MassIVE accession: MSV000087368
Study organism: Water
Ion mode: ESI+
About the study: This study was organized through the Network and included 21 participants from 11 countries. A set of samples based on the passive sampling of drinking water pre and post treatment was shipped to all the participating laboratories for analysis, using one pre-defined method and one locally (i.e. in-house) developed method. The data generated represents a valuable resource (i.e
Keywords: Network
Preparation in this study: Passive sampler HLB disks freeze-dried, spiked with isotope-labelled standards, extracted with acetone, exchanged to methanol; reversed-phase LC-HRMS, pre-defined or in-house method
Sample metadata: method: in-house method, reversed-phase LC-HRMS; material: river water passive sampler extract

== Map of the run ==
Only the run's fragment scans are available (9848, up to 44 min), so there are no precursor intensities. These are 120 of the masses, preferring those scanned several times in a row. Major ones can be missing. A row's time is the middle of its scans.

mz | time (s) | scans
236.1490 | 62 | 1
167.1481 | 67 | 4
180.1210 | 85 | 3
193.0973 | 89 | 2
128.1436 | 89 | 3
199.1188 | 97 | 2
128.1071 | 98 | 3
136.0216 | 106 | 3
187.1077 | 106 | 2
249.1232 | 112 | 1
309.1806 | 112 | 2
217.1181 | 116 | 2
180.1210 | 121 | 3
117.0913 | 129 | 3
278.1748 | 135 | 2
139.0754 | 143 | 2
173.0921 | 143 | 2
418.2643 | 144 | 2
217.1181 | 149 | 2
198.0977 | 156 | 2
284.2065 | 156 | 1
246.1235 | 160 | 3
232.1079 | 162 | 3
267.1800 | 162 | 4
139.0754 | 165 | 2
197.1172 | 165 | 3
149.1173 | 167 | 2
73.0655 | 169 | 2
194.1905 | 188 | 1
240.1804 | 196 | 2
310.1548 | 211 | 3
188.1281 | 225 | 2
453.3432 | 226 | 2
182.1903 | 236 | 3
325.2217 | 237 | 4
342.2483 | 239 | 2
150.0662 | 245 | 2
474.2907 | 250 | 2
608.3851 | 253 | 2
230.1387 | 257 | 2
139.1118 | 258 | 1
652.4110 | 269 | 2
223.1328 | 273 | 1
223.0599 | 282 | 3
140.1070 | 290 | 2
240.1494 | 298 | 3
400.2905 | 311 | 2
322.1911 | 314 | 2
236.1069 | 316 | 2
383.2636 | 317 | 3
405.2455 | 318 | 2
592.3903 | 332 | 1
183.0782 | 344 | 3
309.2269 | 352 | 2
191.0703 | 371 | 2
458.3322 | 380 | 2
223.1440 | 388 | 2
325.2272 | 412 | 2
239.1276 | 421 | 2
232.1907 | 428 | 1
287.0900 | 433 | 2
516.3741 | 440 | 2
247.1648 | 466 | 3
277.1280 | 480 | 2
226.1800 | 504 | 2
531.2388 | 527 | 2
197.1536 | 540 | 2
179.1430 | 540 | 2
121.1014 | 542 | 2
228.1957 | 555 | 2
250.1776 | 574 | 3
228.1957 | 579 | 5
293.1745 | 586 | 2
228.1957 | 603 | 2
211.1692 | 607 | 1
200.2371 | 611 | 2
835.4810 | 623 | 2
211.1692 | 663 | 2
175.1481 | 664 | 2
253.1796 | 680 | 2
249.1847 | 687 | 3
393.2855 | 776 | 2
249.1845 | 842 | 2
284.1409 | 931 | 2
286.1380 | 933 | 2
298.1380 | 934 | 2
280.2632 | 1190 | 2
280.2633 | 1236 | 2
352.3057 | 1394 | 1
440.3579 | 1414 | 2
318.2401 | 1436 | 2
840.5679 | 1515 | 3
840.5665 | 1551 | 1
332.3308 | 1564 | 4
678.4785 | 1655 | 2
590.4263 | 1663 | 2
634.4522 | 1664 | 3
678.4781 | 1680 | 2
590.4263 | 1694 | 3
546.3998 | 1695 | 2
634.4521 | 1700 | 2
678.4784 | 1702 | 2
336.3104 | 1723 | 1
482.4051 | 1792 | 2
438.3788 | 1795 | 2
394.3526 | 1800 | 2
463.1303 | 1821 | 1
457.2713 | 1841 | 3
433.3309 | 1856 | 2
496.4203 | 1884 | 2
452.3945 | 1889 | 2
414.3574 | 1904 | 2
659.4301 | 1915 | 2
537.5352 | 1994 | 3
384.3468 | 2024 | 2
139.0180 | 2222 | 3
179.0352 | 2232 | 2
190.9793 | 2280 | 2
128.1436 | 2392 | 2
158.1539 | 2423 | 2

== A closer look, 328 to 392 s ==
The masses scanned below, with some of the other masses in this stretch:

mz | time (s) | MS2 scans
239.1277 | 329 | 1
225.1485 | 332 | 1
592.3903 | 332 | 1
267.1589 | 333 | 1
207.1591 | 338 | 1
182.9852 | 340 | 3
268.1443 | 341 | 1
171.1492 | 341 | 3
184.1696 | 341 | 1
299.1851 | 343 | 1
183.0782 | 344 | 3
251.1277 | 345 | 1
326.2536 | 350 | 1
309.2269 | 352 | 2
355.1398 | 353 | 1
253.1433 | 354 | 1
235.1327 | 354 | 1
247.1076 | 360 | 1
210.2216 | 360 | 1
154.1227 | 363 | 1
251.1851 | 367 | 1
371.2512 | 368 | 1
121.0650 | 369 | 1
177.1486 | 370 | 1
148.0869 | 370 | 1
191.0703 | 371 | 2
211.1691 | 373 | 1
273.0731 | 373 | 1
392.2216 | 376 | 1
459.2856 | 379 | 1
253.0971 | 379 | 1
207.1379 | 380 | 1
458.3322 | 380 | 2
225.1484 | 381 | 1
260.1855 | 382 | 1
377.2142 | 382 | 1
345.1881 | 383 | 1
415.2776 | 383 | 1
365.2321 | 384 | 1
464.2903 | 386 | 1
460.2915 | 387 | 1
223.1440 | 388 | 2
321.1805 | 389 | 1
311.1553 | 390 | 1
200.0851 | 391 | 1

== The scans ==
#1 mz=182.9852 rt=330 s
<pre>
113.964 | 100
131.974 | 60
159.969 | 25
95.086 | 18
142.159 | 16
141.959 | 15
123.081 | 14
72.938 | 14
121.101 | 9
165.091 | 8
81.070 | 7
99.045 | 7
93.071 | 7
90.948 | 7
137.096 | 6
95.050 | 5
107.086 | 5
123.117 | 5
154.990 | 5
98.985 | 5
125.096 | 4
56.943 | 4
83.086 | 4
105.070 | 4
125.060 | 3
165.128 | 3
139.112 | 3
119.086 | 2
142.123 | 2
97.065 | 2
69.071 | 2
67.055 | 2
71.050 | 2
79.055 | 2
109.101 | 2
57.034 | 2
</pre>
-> Likely inorganic or metal-containing ion. This scan alone may not settle the call.

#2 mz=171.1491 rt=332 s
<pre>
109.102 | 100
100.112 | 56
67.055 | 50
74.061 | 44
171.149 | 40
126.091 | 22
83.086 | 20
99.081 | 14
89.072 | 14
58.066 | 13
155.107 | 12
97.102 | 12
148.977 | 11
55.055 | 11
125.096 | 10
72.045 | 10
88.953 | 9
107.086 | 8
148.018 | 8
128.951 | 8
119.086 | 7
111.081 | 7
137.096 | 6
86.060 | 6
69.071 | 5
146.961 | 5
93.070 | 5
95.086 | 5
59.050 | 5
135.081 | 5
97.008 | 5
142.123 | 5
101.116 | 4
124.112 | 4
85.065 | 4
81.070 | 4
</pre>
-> C9H19N2O+; most likely C9H18N2O as [M+H]+. No structure assigned.
Peak formulas, by exact mass:
- 55.055 C4H7+
- 58.066 C3H8N+
- 59.050 C3H7O+
- 67.055 C5H7+
- 69.071 C5H9+
- 72.045 C3H6NO+ (loss of C6H13N)
- 74.061 C3H8NO+ (loss of C6H11N)
- 81.070 C6H9+ (loss of C3H10N2O)
- 83.086 C6H11+ (loss of C3H8N2O)
- 85.065 C5H9O+ (loss of C4H10N2)
- 86.060 C4H8NO+ (loss of C5H11N)
- 89.072 C3H9N2O+ (loss of C6H10)
- 93.070 C7H9+
- 95.086 C7H11+ (loss of C2H8N2O)
- 97.102 C7H13+ (loss of C2H6N2O)
- 99.081 C6H11O+ (loss of C3H8N2)
- 100.112 C6H14N+ (loss of C3H5NO)
- 107.086 C8H11+
- 109.102 C8H13+ (loss of CH6N2O)
- 111.081 C7H11O+ (loss of C2H8N2)
- 124.112 C8H14N+ (loss of CH5NO)
- 125.096 C8H13O+ (loss of CH6N2)
- 126.091 C7H12NO+ (loss of C2H7N)
- 142.123 C8H16NO+ (loss of CH3N)
- 171.149 C9H19N2O+ (precursor)

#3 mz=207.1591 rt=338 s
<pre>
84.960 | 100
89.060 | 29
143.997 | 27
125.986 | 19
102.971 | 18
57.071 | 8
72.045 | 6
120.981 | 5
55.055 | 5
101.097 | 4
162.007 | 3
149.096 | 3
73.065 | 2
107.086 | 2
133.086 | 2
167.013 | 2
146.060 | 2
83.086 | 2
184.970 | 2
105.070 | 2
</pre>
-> Tentative composition C10H23O4+. The call may need more than this one scan. Some main peaks are unassigned, so the spectrum may be mixed.

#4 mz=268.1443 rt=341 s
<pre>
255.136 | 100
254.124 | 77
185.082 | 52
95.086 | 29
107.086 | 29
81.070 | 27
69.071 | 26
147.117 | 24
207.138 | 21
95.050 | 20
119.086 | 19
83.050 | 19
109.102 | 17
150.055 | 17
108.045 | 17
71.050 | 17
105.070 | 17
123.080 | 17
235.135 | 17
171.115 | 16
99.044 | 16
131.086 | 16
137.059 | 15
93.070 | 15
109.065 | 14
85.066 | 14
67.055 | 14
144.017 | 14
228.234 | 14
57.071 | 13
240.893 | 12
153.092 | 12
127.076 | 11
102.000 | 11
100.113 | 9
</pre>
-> Ion formula C16H18N3O+; adduct and structure open. This scan alone may not settle the call.
Peak formulas, by exact mass:
- 57.071 C4H9+
- 67.055 C5H7+
- 69.071 C5H9+
- 71.050 C4H7O+
- 81.070 C6H9+
- 83.050 C5H7O+
- 85.066 C5H9O+
- 93.070 C7H9+
- 95.050 C6H7O+
- 95.086 C7H11+
- 105.070 C8H9+
- 107.086 C8H11+
- 108.045 C6H6NO+
- 109.065 C7H9O+
- 109.102 C8H13+
- 119.086 C9H11+
- 123.080 C8H11O+
- 131.086 C10H11+
- 147.117 C11H15+
- 255.136 C15H17N3O+•

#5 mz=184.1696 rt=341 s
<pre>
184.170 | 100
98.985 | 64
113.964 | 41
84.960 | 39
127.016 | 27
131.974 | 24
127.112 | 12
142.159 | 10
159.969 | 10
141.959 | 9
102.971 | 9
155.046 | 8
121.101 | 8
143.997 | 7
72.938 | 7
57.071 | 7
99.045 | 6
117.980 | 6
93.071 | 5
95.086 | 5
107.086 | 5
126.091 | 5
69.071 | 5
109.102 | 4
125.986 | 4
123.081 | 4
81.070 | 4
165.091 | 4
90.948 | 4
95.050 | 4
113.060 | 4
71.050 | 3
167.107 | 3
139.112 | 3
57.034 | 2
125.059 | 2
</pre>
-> Tentative composition C11H22NO+. The call may need more than this one scan. Some main peaks are unassigned, so the spectrum may be mixed.

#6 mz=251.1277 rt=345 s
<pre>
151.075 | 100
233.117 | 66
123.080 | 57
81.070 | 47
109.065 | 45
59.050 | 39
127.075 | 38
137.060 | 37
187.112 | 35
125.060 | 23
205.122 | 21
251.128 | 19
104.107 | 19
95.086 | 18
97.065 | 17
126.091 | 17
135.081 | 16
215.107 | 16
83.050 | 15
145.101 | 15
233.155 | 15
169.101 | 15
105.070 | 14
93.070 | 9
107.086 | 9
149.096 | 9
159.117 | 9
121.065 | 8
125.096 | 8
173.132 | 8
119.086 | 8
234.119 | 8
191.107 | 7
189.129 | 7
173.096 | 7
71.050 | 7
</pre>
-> C14H19O4+; most likely C14H18O4 as [M+H]+. No structure assigned.
Peak formulas, by exact mass:
- 59.050 C3H7O+
- 71.050 C4H7O+
- 81.070 C6H9+
- 83.050 C5H7O+
- 93.070 C7H9+
- 95.086 C7H11+
- 97.065 C6H9O+
- 105.070 C8H9+
- 107.086 C8H11+
- 109.065 C7H9O+
- 119.086 C9H11+
- 121.065 C8H9O+
- 123.080 C8H11O+
- 125.060 C7H9O2+
- 125.096 C8H13O+
- 127.075 C7H11O2+
- 135.081 C9H11O+
- 137.060 C8H9O2+
- 145.101 C11H13+
- 149.096 C10H13O+
- 151.075 C9H11O2+
- 159.117 C12H15+ (loss of C2H4O4)
- 169.101 C13H13+
- 173.096 C12H13O+ (loss of C2H6O3)
- 173.132 C13H17+ (loss of CH2O4)
- 187.112 C13H15O+ (loss of CH2O2 + H2O)
- 191.107 C12H15O2+ (loss of C2H4O2)
- 205.122 C13H17O2+ (loss of CH2O2)
- 215.107 C14H15O2+ (loss of 2 H2O)
- 233.117 C14H17O3+ (loss of H2O)
- 251.128 C14H19O4+ (precursor)

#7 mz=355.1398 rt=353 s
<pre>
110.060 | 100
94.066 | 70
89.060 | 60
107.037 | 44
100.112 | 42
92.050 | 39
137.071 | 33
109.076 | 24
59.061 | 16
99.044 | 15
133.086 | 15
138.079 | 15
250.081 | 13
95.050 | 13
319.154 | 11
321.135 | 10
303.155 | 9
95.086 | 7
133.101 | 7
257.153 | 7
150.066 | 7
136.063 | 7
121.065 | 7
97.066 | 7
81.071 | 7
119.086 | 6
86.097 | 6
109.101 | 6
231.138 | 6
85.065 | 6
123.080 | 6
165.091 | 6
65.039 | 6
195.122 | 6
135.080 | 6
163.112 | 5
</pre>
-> C18H19N4O4+; most likely C18H18N4O4 as [M+H]+. No structure assigned.
Peak formulas, by exact mass:
- 59.061 C2H7N2+
- 65.039 C5H5+
- 81.071 C6H9+
- 85.065 C5H9O+
- 86.097 C5H12N+
- 92.050 C6H6N+
- 94.066 C6H8N+
- 95.050 C6H7O+
- 95.086 C7H11+
- 97.066 C6H9O+
- 99.044 C5H7O2+
- 107.037 C6H5NO+•
- 109.076 C6H9N2+
- 109.101 C8H13+
- 110.060 C6H8NO+
- 119.086 C9H11+
- 121.065 C8H9O+
- 123.080 C8H11O+
- 133.101 C10H13+
- 135.080 C9H11O+
- 137.071 C7H9N2O+
- 138.079 C7H10N2O+•
- 150.066 C7H8N3O+
- 163.112 C11H15O+
- 165.091 C10H13O2+
- 231.138 C15H19O2+
- 250.081 C11H12N3O4+

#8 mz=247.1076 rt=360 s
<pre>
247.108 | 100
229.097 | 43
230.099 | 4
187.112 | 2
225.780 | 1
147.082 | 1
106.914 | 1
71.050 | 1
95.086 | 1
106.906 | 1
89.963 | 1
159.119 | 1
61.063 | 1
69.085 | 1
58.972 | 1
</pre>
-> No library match. Tentative formulas, best first: C13H15N2O3+, score 0.90. Top candidate: [M+H]+ of C13H14N2O3. Losses from the precursor: H2O to 229.097.

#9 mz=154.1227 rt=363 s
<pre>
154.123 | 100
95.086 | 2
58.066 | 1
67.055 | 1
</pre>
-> C9H16NO+; most likely C9H15NO as [M+H]+. No structure assigned.
Peak formulas, by exact mass:
- 58.066 C3H8N+ (loss of C6H8O)
- 67.055 C5H7+ (loss of C4H9NO)
- 95.086 C7H11+ (loss of C2H5NO)
- 154.123 C9H16NO+ (precursor)
Possible structures for C9H15NO [M+H]+ (probability):
- 42% Gabapentin-lactam, O=C1CC2(CCCCC2)CN1
- 58% none of these

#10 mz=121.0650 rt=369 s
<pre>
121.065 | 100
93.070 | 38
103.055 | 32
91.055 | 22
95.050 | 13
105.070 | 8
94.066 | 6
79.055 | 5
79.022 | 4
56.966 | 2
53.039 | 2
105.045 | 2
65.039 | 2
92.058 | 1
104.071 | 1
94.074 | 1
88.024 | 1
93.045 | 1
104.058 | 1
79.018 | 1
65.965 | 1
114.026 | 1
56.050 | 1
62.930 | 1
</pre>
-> Ion formula C8H9O+; adduct and structure open.
Peak formulas, by exact mass:
- 53.039 C4H5+ (loss of C4H4O)
- 65.039 C5H5+ (loss of C3H4O)
- 79.055 C6H7+ (loss of C2H2O)
- 91.055 C7H7+ (loss of CH2O)
- 93.070 C7H9+ (loss of CO)
- 95.050 C6H7O+ (loss of C2H2)
- 103.055 C8H7+ (loss of H2O)
- 121.065 C8H9O+ (precursor)

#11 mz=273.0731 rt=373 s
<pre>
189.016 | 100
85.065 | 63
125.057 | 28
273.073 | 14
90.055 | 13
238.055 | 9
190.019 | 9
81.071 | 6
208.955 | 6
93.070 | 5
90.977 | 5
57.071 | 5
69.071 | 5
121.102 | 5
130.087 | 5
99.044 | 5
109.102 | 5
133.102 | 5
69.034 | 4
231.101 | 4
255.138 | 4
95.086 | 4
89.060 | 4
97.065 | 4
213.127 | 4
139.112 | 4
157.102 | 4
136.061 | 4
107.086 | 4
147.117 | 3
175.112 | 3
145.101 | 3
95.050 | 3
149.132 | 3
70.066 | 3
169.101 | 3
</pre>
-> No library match. Formula: undetermined. By mass alone: 93.070 C7H9+, 90.055 C3H8NO2+.

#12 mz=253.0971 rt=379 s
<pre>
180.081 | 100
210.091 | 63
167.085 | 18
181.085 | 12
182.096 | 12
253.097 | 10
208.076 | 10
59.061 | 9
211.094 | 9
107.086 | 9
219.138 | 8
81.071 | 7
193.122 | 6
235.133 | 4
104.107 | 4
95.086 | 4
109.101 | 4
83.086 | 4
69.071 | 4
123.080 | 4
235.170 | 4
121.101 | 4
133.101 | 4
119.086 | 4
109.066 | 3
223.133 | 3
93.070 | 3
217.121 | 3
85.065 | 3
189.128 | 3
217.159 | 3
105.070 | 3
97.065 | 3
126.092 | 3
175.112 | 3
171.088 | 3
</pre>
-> C15H13N2O2+; most likely C15H12N2O2 as [M+H]+. No structure assigned.
Peak formulas, by exact mass:
- 167.085 C13H11+ (loss of C2H2N2O2)
- 180.081 C13H10N+ (loss of C2H3NO2)
- 182.096 C13H12N+ (loss of C2HNO2)
- 208.076 C14H10NO+ (loss of CH3NO)
- 210.091 C14H12NO+ (loss of HNCO)
- 253.097 C15H13N2O2+ (precursor)
Possible structures for C15H12N2O2 [M+H]+ (probability):
- 17% Oxcarbazepine, NC(=O)N1c2ccccc2CC(=O)c2ccccc21
- 7% Carbamazepine-10,11-epoxide, NC(=O)N1c2ccccc2C2OC2c2ccccc21
- 3% NC(=O)N1C2=CC3OC3C=C2C=Cc2ccccc21
- 73% none of these

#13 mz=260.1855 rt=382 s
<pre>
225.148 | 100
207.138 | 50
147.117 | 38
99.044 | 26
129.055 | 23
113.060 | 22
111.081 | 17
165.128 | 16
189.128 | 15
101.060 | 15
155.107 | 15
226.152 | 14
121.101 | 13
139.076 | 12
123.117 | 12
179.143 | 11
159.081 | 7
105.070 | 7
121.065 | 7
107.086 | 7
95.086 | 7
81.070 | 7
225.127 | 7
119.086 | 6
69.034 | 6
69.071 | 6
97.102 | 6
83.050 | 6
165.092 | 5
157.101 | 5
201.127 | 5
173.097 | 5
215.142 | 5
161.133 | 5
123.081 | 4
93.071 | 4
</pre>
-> C13H26NO4+; most likely C13H22O4 as [M+NH4]+. No structure assigned.
Peak formulas, by exact mass:
- 69.034 C4H5O+
- 69.071 C5H9+
- 81.070 C6H9+
- 83.050 C5H7O+
- 93.071 C7H9+
- 95.086 C7H11+
- 97.102 C7H13+
- 99.044 C5H7O2+
- 101.060 C5H9O2+
- 105.070 C8H9+
- 107.086 C8H11+
- 111.081 C7H11O+
- 113.060 C6H9O2+
- 119.086 C9H11+
- 121.065 C8H9O+
- 121.101 C9H13+
- 123.081 C8H11O+
- 123.117 C9H15+
- 129.055 C6H9O3+
- 139.076 C8H11O2+
- 147.117 C11H15+
- 155.107 C9H15O2+
- 157.101 C12H13+
- 161.133 C12H17+
- 165.092 C10H13O2+
- 165.128 C11H17O+
- 179.143 C12H19O+
- 189.128 C13H17O+
- 207.138 C13H19O2+ (loss of 2 H2O + NH3)
- 225.148 C13H21O3+ (loss of H2O + NH3)

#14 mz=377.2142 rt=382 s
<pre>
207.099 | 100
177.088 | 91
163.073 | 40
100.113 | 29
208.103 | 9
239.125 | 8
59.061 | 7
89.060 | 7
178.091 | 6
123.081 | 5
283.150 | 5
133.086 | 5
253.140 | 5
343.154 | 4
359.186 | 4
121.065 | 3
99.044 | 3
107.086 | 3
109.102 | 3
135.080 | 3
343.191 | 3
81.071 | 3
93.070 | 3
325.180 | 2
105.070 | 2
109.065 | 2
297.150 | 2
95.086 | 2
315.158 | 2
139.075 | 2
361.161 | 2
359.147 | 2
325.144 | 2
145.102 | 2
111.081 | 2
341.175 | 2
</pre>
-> Level 3: C14H28N6O6 | [M+H]+ | COCN(CO)c1nc(N(COC)COC)nc(N(COC)COC)n1 or isomer.
Peak formulas, by exact mass:
- 81.071 C6H9+
- 93.070 C7H9+
- 95.086 C7H11+
- 99.044 C5H7O2+
- 105.070 C8H9+
- 107.086 C8H11+
- 109.065 C7H9O+
- 109.102 C8H13+
- 111.081 C7H11O+
- 121.065 C8H9O+
- 123.081 C8H11O+
- 135.080 C9H11O+
- 139.075 C8H11O2+
- 163.073 C6H7N6+
- 177.088 C7H9N6+
- 207.099 C8H11N6O+
- 253.140 C9H21N2O6+
- 283.150 C11H19N6O3+

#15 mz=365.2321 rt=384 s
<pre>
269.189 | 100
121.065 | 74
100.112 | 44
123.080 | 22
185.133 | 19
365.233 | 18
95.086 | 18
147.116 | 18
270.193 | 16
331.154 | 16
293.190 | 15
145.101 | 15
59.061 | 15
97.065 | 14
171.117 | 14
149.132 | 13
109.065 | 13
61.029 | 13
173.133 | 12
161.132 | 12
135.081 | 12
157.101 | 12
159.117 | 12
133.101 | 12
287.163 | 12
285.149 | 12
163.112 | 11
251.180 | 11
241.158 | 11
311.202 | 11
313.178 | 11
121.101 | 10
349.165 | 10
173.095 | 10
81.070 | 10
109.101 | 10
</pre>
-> C21H33O5+; most likely C21H32O5 as [M+H]+. No structure assigned.
Peak formulas, by exact mass:
- 61.029 C2H5O2+
- 81.070 C6H9+
- 95.086 C7H11+
- 97.065 C6H9O+
- 109.065 C7H9O+
- 109.101 C8H13+
- 121.065 C8H9O+
- 121.101 C9H13+
- 123.080 C8H11O+
- 133.101 C10H13+
- 135.081 C9H11O+
- 145.101 C11H13+
- 147.116 C11H15+
- 149.132 C11H17+
- 157.101 C12H13+
- 159.117 C12H15+
- 161.132 C12H17+
- 163.112 C11H15O+
- 171.117 C13H15+
- 173.095 C12H13O+
- 173.133 C13H17+
- 185.133 C14H17+
- 251.180 C19H23+
- 269.189 C19H25O+
- 285.149 C18H21O3+
- 293.190 C21H25O+
- 365.233 C21H33O5+ (precursor)
Possible structures for C21H32O5 [M+H]+ (probability):
- 46% 20alpha-Dihydrocortisol, CC12CCC(=O)C=C1CCC1C2C(O)CC2(C)C1CCC2(O)C(O)CO
- 8% CC12C(=CC(=O)CC1O)CCC1C2CCC2(C)C1CCC2(O)C(O)CO
- 46% none of these

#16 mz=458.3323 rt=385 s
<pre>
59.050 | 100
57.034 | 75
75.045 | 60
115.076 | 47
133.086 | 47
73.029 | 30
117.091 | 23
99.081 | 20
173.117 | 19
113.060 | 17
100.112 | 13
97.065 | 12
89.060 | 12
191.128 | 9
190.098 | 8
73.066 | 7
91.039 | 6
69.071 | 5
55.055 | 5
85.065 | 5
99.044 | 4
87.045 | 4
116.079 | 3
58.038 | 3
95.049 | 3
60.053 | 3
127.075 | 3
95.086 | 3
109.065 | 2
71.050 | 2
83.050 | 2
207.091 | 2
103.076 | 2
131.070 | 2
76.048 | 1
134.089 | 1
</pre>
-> C21H48NO9+; most likely C21H44O9 as [M+NH4]+. No structure assigned. Likely class: Organooxygen compounds.
Peak formulas, by exact mass:
- 55.055 C4H7+
- 57.034 C3H5O+
- 59.050 C3H7O+
- 69.071 C5H9+
- 73.029 C3H5O2+
- 73.066 C4H9O+
- 75.045 C3H7O2+
- 85.065 C5H9O+
- 89.060 C4H9O2+
- 91.039 C3H7O3+
- 97.065 C6H9O+
- 99.081 C6H11O+
- 113.060 C6H9O2+
- 115.076 C6H11O2+
- 117.091 C6H13O2+
- 133.086 C6H13O3+
- 173.117 C9H17O3+
- 191.128 C9H19O4+
Possible structures for C21H44O9 [M+NH4]+ (probability):
- 18% CC(O)COC(C)COCC(COCC(C)OCC(C)O)OCC(C)OCC(C)O
- 9% CC(CO)OCC(C)OCC(C)OCC(C)OCC(C)OCC(C)OCC(O)CO
- 5% CC(O)COC(CO)COC(C)COC(C)COC(C)COC(C)COC(C)CO (in silico)
- 68% none of these

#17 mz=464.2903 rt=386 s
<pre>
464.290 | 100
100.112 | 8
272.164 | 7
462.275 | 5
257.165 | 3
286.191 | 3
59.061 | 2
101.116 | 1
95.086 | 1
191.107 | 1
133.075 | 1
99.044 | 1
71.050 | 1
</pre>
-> Likely Bilastine, CCOCCn1c(C2CCN(CCc3ccc(C(C)(C)C(=O)O)cc3)CC2)nc2ccccc21 (C28H37N3O3, [M+H]+).
Peak formulas, by exact mass:
- 59.061 C2H7N2+
- 71.050 C4H7O+
- 95.086 C7H11+
- 99.044 C5H7O2+
- 100.112 C6H14N+
- 133.075 C8H9N2+
- 191.107 C12H15O2+ (*CCc1ccc(C(C)(C)C(=O)O)cc1)
- 257.165 C16H21N2O+
- 272.164 C17H22NO2+
- 286.191 C17H24N3O+ (*CN1CCC(c2nc3ccccc3n2CCOCC)CC1)
- 464.290 C28H38N3O3+ (precursor)
Possible structures for C28H37N3O3 [M+H]+ (probability):
- 89% Bilastine, CCOCCn1c(C2CCN(CCc3ccc(C(C)(C)C(=O)O)cc3)CC2)nc2ccccc21
- 5% CCOCCn1c(C2CCN(CCc3cccc(C(C)(C)C(=O)O)c3)CC2)nc2ccccc21
- 6% none of these

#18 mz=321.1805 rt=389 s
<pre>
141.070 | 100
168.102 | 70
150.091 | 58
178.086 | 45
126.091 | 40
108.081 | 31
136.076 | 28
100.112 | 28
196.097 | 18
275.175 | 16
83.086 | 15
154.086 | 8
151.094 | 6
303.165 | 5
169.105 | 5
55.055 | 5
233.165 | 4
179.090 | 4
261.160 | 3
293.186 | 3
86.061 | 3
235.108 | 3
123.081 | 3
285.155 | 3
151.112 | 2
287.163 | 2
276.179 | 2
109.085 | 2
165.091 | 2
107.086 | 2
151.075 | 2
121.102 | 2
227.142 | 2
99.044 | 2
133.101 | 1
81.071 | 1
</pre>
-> C17H25N2O4+; most likely C17H24N2O4 as [M+H]+. No structure assigned.
Peak formulas, by exact mass:
- 55.055 C4H7+
- 83.086 C6H11+
- 100.112 C6H14N+
- 108.081 C7H10N+
- 126.091 C7H12NO+
- 136.076 C8H10NO+
- 141.070 C11H9+
- 150.091 C9H12NO+
- 154.086 C8H12NO2+
- 168.102 C9H14NO2+
- 178.086 C10H12NO2+
- 196.097 C10H14NO3+
- 275.175 C16H23N2O2+ (loss of CH2O2)

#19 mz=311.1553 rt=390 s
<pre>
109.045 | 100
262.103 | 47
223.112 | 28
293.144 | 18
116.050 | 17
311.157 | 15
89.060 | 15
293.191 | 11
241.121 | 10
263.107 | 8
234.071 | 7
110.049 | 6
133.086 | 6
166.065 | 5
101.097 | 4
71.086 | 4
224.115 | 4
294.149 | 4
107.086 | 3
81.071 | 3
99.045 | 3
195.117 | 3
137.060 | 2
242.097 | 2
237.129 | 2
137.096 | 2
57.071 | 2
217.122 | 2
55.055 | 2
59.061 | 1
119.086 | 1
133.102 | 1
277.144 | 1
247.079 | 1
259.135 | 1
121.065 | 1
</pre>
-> [M+H]+ of C19H19FN2O: N-desmethyl-citalopram, CNCCCC1(c2ccc(F)cc2)OCc2cc(C#N)ccc21, or an isomer much like it.
Peak formulas, by exact mass:
- 109.045 C7H6F+
- 166.065 C12H8N+
- 223.112 C16H15O+ (loss of C3H5FN2)
- 234.071 C16H9FN+
- 262.103 C18H13FN+
- 293.144 C19H18FN2+ (loss of H2O)
- 311.157 C19H20FN2O+ (precursor)
Possible structures for C19H19FN2O [M+H]+ (probability):
- 25% N-desmethyl-citalopram, CNCCCC1(c2ccc(F)cc2)OCc2cc(C#N)ccc21
- 6% [C-]#[N+]c1ccc2c(c1)COC2(CCCNC)c1ccc(F)cc1
- 69% none of these

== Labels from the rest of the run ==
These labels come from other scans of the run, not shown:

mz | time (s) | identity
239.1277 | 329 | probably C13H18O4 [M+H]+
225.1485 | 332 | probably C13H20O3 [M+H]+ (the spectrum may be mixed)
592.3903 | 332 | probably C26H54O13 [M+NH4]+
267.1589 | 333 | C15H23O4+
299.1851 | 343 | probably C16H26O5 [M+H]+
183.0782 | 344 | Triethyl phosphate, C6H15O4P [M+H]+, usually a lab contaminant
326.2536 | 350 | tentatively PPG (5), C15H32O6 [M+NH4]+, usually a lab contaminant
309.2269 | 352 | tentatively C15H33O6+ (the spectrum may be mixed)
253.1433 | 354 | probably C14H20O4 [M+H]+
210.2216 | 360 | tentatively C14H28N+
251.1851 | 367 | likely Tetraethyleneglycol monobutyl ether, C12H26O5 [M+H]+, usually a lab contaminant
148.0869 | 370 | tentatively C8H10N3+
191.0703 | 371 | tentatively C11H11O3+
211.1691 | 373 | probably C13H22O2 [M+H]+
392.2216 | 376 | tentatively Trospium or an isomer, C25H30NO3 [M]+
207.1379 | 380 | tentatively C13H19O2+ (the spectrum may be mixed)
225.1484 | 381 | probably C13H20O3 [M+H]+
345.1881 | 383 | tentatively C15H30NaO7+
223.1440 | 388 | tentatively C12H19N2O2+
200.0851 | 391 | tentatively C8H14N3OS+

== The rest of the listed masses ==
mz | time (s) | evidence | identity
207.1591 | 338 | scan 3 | tentatively C10H23O4+ (the spectrum may be mixed)
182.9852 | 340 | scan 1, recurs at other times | probably an inorganic or metal-containing ion (perhaps background, or a peak's tail)
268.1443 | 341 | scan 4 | probably C16H18N3O+
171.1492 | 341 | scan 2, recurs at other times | probably C9H18N2O [M+H]+ (perhaps background, or a peak's tail)
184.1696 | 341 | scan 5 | tentatively C11H22NO+ (the spectrum may be mixed)
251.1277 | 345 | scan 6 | probably C14H18O4 [M+H]+
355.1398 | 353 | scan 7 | probably C18H18N4O4 [M+H]+
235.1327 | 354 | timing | probably [M+H-H2O]+ of the molecule that gives 253.1433 (C14H20O4)
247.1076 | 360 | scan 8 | no label
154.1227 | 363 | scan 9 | probably C9H15NO [M+H]+
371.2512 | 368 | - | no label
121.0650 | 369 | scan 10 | C8H9O+
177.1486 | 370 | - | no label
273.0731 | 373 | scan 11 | no label
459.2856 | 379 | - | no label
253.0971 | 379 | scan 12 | probably C15H12N2O2 [M+H]+
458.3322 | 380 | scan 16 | probably C21H44O9 [M+NH4]+
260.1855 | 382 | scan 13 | probably C13H22O4 [M+NH4]+
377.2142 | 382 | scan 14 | tentatively COCN(CO)c1nc(N(COC)COC)nc(N(COC)COC)n1 or an isomer, C14H28N6O6 [M+H]+, usually a lab contaminant
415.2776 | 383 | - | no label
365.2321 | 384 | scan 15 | probably C21H32O5 [M+H]+
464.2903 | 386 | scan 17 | likely Bilastine, C28H37N3O3 [M+H]+
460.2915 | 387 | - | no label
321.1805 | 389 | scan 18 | probably C17H24N2O4 [M+H]+
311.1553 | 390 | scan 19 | N-desmethyl-citalopram or an isomer, C19H19FN2O [M+H]+

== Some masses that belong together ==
- At 354 s, 2 masses probably come from one molecule, C14H20O4: 253.1433 [M+H]+ and 235.1327 [M+H-H2O]+.